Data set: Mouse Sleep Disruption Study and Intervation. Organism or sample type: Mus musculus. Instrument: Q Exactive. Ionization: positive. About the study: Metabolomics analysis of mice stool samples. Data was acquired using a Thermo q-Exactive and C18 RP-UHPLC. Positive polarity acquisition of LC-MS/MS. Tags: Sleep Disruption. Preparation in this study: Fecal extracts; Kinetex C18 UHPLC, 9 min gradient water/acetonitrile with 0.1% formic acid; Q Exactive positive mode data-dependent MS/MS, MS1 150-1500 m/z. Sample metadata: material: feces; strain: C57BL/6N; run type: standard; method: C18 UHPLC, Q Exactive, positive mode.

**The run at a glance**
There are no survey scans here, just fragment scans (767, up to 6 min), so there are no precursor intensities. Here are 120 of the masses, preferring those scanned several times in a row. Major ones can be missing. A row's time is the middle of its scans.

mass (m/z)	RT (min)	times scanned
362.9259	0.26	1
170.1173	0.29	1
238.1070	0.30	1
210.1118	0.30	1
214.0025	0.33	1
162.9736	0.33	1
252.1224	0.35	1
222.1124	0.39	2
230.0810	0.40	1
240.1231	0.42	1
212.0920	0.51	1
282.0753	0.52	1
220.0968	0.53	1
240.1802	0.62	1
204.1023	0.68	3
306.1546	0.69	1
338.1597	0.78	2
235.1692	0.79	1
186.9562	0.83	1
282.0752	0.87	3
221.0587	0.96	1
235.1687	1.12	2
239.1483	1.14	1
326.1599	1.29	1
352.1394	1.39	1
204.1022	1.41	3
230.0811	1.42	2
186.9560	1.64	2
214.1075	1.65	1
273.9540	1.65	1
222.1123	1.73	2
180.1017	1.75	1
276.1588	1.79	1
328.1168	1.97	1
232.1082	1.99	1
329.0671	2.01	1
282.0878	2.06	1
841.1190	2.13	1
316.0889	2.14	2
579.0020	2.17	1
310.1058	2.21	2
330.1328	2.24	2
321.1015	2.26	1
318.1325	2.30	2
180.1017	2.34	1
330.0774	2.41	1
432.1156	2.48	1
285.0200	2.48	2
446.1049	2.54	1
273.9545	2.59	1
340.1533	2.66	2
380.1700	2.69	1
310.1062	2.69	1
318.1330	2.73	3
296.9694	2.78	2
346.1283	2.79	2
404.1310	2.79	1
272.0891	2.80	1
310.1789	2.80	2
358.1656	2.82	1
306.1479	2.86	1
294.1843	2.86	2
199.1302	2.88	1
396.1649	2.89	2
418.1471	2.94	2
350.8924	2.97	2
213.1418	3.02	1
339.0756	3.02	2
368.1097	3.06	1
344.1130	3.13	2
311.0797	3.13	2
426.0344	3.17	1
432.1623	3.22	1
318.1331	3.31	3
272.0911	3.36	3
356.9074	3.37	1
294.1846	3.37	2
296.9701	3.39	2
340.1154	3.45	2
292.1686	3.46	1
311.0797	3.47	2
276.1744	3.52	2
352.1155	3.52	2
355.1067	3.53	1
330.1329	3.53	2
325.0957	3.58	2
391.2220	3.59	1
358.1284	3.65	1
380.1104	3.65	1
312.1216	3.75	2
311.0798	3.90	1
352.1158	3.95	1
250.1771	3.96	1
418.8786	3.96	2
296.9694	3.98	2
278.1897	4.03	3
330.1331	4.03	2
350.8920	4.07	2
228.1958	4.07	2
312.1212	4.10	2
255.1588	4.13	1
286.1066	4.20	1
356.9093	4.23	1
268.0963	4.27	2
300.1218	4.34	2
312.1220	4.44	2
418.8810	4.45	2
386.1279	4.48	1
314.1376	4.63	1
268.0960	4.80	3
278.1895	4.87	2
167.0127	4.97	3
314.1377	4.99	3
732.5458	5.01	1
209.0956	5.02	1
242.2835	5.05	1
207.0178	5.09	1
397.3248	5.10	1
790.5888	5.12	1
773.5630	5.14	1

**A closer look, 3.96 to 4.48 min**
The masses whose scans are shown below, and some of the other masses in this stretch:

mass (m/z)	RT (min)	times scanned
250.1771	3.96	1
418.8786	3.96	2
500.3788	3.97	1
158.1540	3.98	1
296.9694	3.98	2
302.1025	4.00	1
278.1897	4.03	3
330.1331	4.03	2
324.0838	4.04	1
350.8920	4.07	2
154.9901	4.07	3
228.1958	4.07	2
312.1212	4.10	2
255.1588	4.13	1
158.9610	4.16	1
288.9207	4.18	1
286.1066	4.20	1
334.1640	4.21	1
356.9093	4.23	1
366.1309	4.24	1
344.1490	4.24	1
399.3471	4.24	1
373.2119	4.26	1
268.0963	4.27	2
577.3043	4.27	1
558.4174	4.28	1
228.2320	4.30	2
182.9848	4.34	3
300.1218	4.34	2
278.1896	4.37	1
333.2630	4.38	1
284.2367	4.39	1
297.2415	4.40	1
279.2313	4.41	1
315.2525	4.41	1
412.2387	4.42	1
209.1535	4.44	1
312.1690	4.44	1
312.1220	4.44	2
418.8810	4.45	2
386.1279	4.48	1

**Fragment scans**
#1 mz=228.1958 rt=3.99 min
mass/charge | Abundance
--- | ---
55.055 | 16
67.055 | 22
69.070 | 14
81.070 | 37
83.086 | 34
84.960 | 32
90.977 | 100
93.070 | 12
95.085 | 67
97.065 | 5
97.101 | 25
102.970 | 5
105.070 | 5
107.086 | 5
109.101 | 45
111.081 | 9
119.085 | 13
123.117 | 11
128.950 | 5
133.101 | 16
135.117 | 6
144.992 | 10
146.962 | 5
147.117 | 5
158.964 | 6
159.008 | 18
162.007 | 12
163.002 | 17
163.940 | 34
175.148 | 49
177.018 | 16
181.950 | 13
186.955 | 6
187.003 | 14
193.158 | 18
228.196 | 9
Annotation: Mass differences fit H2O + NH3 to 193.158. Best ion formula, uncertain: C13H26NO2+.

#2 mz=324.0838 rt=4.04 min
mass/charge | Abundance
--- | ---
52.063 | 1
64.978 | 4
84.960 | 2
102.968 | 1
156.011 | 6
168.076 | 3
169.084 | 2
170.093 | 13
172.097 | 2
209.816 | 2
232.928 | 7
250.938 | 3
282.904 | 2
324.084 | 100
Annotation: Best ion formula, uncertain: C16H15NNaO5+. Another ion of the same compound would help confirm this.

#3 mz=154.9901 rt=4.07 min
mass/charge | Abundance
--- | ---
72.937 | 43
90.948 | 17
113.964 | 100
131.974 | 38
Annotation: Likely inorganic or metal-containing ion.

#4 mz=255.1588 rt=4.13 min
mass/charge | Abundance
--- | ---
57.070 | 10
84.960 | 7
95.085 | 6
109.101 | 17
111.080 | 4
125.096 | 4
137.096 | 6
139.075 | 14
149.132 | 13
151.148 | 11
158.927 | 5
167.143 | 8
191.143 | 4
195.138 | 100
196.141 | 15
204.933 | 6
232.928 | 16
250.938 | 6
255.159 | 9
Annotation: Mass differences fit C2H4O2 to 195.138, C6H10O4 to 109.101. Ion C14H23O4+, likely [M+H]+ of C14H22O4; structure open.

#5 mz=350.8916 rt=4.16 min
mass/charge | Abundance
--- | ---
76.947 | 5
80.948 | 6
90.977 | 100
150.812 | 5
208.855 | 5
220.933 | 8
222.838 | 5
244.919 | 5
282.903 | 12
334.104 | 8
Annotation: Likely inorganic or metal-containing ion.

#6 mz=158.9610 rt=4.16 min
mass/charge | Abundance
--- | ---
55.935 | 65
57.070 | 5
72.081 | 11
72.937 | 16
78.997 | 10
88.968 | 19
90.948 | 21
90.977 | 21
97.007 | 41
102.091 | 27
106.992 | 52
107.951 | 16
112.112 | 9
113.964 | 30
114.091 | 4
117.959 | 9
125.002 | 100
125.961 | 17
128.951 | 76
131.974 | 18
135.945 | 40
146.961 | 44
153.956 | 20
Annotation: Likely inorganic or metal-containing ion.

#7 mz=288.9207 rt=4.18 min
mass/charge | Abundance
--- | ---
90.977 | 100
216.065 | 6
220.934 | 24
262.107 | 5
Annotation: Likely inorganic or metal-containing ion.

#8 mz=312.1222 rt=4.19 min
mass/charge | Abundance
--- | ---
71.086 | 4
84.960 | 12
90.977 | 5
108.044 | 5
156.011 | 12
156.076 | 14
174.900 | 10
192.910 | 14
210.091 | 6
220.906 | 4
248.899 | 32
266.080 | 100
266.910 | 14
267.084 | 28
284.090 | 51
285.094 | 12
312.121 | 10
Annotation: Mass differences fit C2H4 to 284.090, C2H6O to 266.080. Best ion formula, uncertain: C16H19NNaO4+. Another ion of the same compound would help confirm this.

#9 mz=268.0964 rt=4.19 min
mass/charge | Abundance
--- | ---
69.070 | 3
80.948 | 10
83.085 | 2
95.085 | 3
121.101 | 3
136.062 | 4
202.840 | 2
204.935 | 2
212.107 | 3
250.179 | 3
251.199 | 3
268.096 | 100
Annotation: Best ion formula, uncertain: C16H14NO3+. This scan alone may not settle the call.

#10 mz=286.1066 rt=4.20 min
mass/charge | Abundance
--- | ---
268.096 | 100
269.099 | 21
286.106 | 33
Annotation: Mass differences fit H2O to 268.096. Tentatively Coumarin 343, O=C(O)c1cc2cc3c4c(c2oc1=O)CCCN4CCC3 or a related isomer (C16H15NO4, [M+H]+). Class: Coumarins and derivatives.
Structure candidates for C16H15NO4 [M+H]+, most likely first:
  Coumarin 343, O=C(O)c1cc2cc3c4c(c2oc1=O)CCCN4CCC3: 0.49
  other: 0.51

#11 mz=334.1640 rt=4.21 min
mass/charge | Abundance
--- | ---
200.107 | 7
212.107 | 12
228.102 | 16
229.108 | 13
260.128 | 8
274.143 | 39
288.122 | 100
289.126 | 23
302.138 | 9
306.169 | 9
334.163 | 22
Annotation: Mass differences fit C2H6O to 288.122, C2H4O2 to 274.143. Peaks explained: 288.122 C16H18NO4+, 274.143 C16H20NO3+. Ion C18H24NO5+, likely [M+H]+ of C18H23NO5; structure open.

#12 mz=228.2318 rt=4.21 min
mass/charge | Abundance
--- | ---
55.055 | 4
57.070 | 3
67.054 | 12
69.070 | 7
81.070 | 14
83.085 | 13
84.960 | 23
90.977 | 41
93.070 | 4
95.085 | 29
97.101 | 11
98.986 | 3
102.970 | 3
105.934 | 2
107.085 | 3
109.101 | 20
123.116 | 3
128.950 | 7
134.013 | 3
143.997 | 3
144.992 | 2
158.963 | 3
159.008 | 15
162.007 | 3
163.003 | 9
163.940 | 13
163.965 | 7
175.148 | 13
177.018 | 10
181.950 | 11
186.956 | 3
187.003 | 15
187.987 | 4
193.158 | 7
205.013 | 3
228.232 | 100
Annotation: Best ion formula, uncertain: C14H30NO+. The call may need more than this one scan.

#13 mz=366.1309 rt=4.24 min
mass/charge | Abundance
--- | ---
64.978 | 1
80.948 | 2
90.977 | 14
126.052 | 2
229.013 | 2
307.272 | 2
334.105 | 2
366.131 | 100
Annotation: Mass differences fit CH4O to 334.105. Composition C19H21NNaO5+; not identified further. Another ion of the same compound would help confirm this.

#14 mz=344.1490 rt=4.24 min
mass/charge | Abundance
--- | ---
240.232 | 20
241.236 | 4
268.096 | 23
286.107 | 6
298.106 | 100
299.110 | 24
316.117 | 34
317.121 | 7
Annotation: Mass differences fit C2H4 to 316.117, C2H6O to 298.106. Fragment formulas: 316.117 C17H18NO5+, 298.106 C17H16NO4+, 286.107 C16H16NO4+, 268.096 C16H14NO3+. Ion C19H22NO5+, likely [M+H]+ of C19H21NO5; structure open.

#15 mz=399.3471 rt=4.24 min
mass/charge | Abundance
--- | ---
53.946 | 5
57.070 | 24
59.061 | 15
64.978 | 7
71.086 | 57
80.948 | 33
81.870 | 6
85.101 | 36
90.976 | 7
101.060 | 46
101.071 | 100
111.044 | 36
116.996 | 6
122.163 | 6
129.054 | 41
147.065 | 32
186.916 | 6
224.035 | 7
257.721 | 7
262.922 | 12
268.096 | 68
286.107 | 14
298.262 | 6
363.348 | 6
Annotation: Fragments: 147.065 C6H11O4+, 129.054 C6H9O3+, 111.044 C6H7O2+, 101.060 C5H9O2+, 85.101 C6H13+, 71.086 C5H11+. Ion C24H47O4+, likely [M+H]+ of C24H46O4; structure open. Class: Fatty Acyls.
Structure candidates for C24H46O4 [M+H]+, most likely first:
  bis(2-ethylheptyl) hexanedioate, CCCCCC(CC)COC(=O)CCCCC(=O)OCC(CC)CCCCC (in silico): 0.09
  bis(7-methyloctyl) hexanedioate, CC(C)CCCCCCOC(=O)CCCCC(=O)OCCCCCCC(C)C: 0.07
  Dilauroyl peroxide, CCCCCCCCCCCC(=O)OOC(=O)CCCCCCCCCCC: 0.05
  1-O-[(3R)-3-ethylheptyl] 6-O-(3-propylhexyl) hexanedioate, CCCCC(CC)CCOC(=O)CCCCC(=O)OCCC(CCC)CCC: 0.04
  other: 0.75

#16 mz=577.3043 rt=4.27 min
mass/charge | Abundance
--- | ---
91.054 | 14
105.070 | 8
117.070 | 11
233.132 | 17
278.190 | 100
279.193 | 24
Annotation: Formula: undetermined. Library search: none.

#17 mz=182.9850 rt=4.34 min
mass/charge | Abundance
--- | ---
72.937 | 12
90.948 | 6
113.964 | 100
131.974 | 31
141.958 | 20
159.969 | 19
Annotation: Likely inorganic or metal-containing ion.

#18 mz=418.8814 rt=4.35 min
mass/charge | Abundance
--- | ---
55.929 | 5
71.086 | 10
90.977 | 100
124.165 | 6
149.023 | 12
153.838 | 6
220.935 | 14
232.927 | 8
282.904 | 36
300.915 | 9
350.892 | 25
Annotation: Likely inorganic or metal-containing ion.

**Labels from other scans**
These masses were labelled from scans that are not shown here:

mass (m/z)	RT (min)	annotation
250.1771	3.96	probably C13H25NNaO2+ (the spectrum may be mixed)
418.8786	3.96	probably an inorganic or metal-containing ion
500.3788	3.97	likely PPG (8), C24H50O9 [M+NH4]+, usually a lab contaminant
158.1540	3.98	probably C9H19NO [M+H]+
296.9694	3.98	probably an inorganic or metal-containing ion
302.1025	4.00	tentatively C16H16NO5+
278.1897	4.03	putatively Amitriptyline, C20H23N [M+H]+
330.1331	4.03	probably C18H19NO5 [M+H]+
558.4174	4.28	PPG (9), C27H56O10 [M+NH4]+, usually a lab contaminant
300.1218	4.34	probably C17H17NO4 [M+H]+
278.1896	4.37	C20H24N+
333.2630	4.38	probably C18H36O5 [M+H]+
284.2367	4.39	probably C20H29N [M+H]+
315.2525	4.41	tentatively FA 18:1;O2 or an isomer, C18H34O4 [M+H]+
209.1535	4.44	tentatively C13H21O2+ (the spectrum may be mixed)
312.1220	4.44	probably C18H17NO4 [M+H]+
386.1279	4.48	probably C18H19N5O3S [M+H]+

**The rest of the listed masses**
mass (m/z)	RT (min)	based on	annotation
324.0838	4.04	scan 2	tentatively C16H15NNaO5+
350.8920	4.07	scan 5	probably an inorganic or metal-containing ion
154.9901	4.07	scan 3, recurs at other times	probably an inorganic or metal-containing ion (perhaps background, or a peak's tail)
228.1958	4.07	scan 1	tentatively C13H26NO2+
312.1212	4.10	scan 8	tentatively C16H19NNaO4+
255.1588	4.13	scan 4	probably C14H22O4 [M+H]+
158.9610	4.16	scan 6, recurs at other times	probably an inorganic or metal-containing ion (perhaps background, or a peak's tail)
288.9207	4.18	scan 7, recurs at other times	probably an inorganic or metal-containing ion (perhaps background, or a peak's tail)
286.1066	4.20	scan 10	tentatively Coumarin 343 or an isomer, C16H15NO4 [M+H]+, usually a lab contaminant
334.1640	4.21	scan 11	probably C18H23NO5 [M+H]+
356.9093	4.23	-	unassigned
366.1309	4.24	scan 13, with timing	probably [M+Na]+ of the molecule that gives 344.1490 (C19H21NO5)
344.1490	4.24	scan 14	probably C19H21NO5 [M+H]+
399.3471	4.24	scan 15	probably C24H46O4 [M+H]+
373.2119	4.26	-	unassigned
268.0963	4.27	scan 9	tentatively C16H14NO3+
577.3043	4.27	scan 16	unassigned
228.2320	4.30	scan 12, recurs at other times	tentatively C14H30NO+ (perhaps background, or a peak's tail)
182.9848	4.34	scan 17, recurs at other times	probably an inorganic or metal-containing ion (perhaps background, or a peak's tail)
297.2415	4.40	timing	probably [M+H-H2O]+ of the molecule that gives 315.2525 (tentatively FA 18:1;O2 or an isomer)
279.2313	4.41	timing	probably [M+H-2H2O]+ of the molecule that gives 315.2525 (tentatively FA 18:1;O2 or an isomer)
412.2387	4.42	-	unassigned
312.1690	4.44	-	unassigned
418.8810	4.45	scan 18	probably an inorganic or metal-containing ion

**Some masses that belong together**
- At 4.24 min, 2 masses probably come from one molecule, C19H21NO5: 344.1490 [M+H]+ and 366.1309 [M+Na]+.
- At 4.41 min, 3 masses probably come from one molecule, tentatively FA 18:1;O2 or an isomer (C18H34O4): 315.2525 [M+H]+, 297.2415 [M+H-H2O]+ and 279.2313 [M+H-2H2O]+.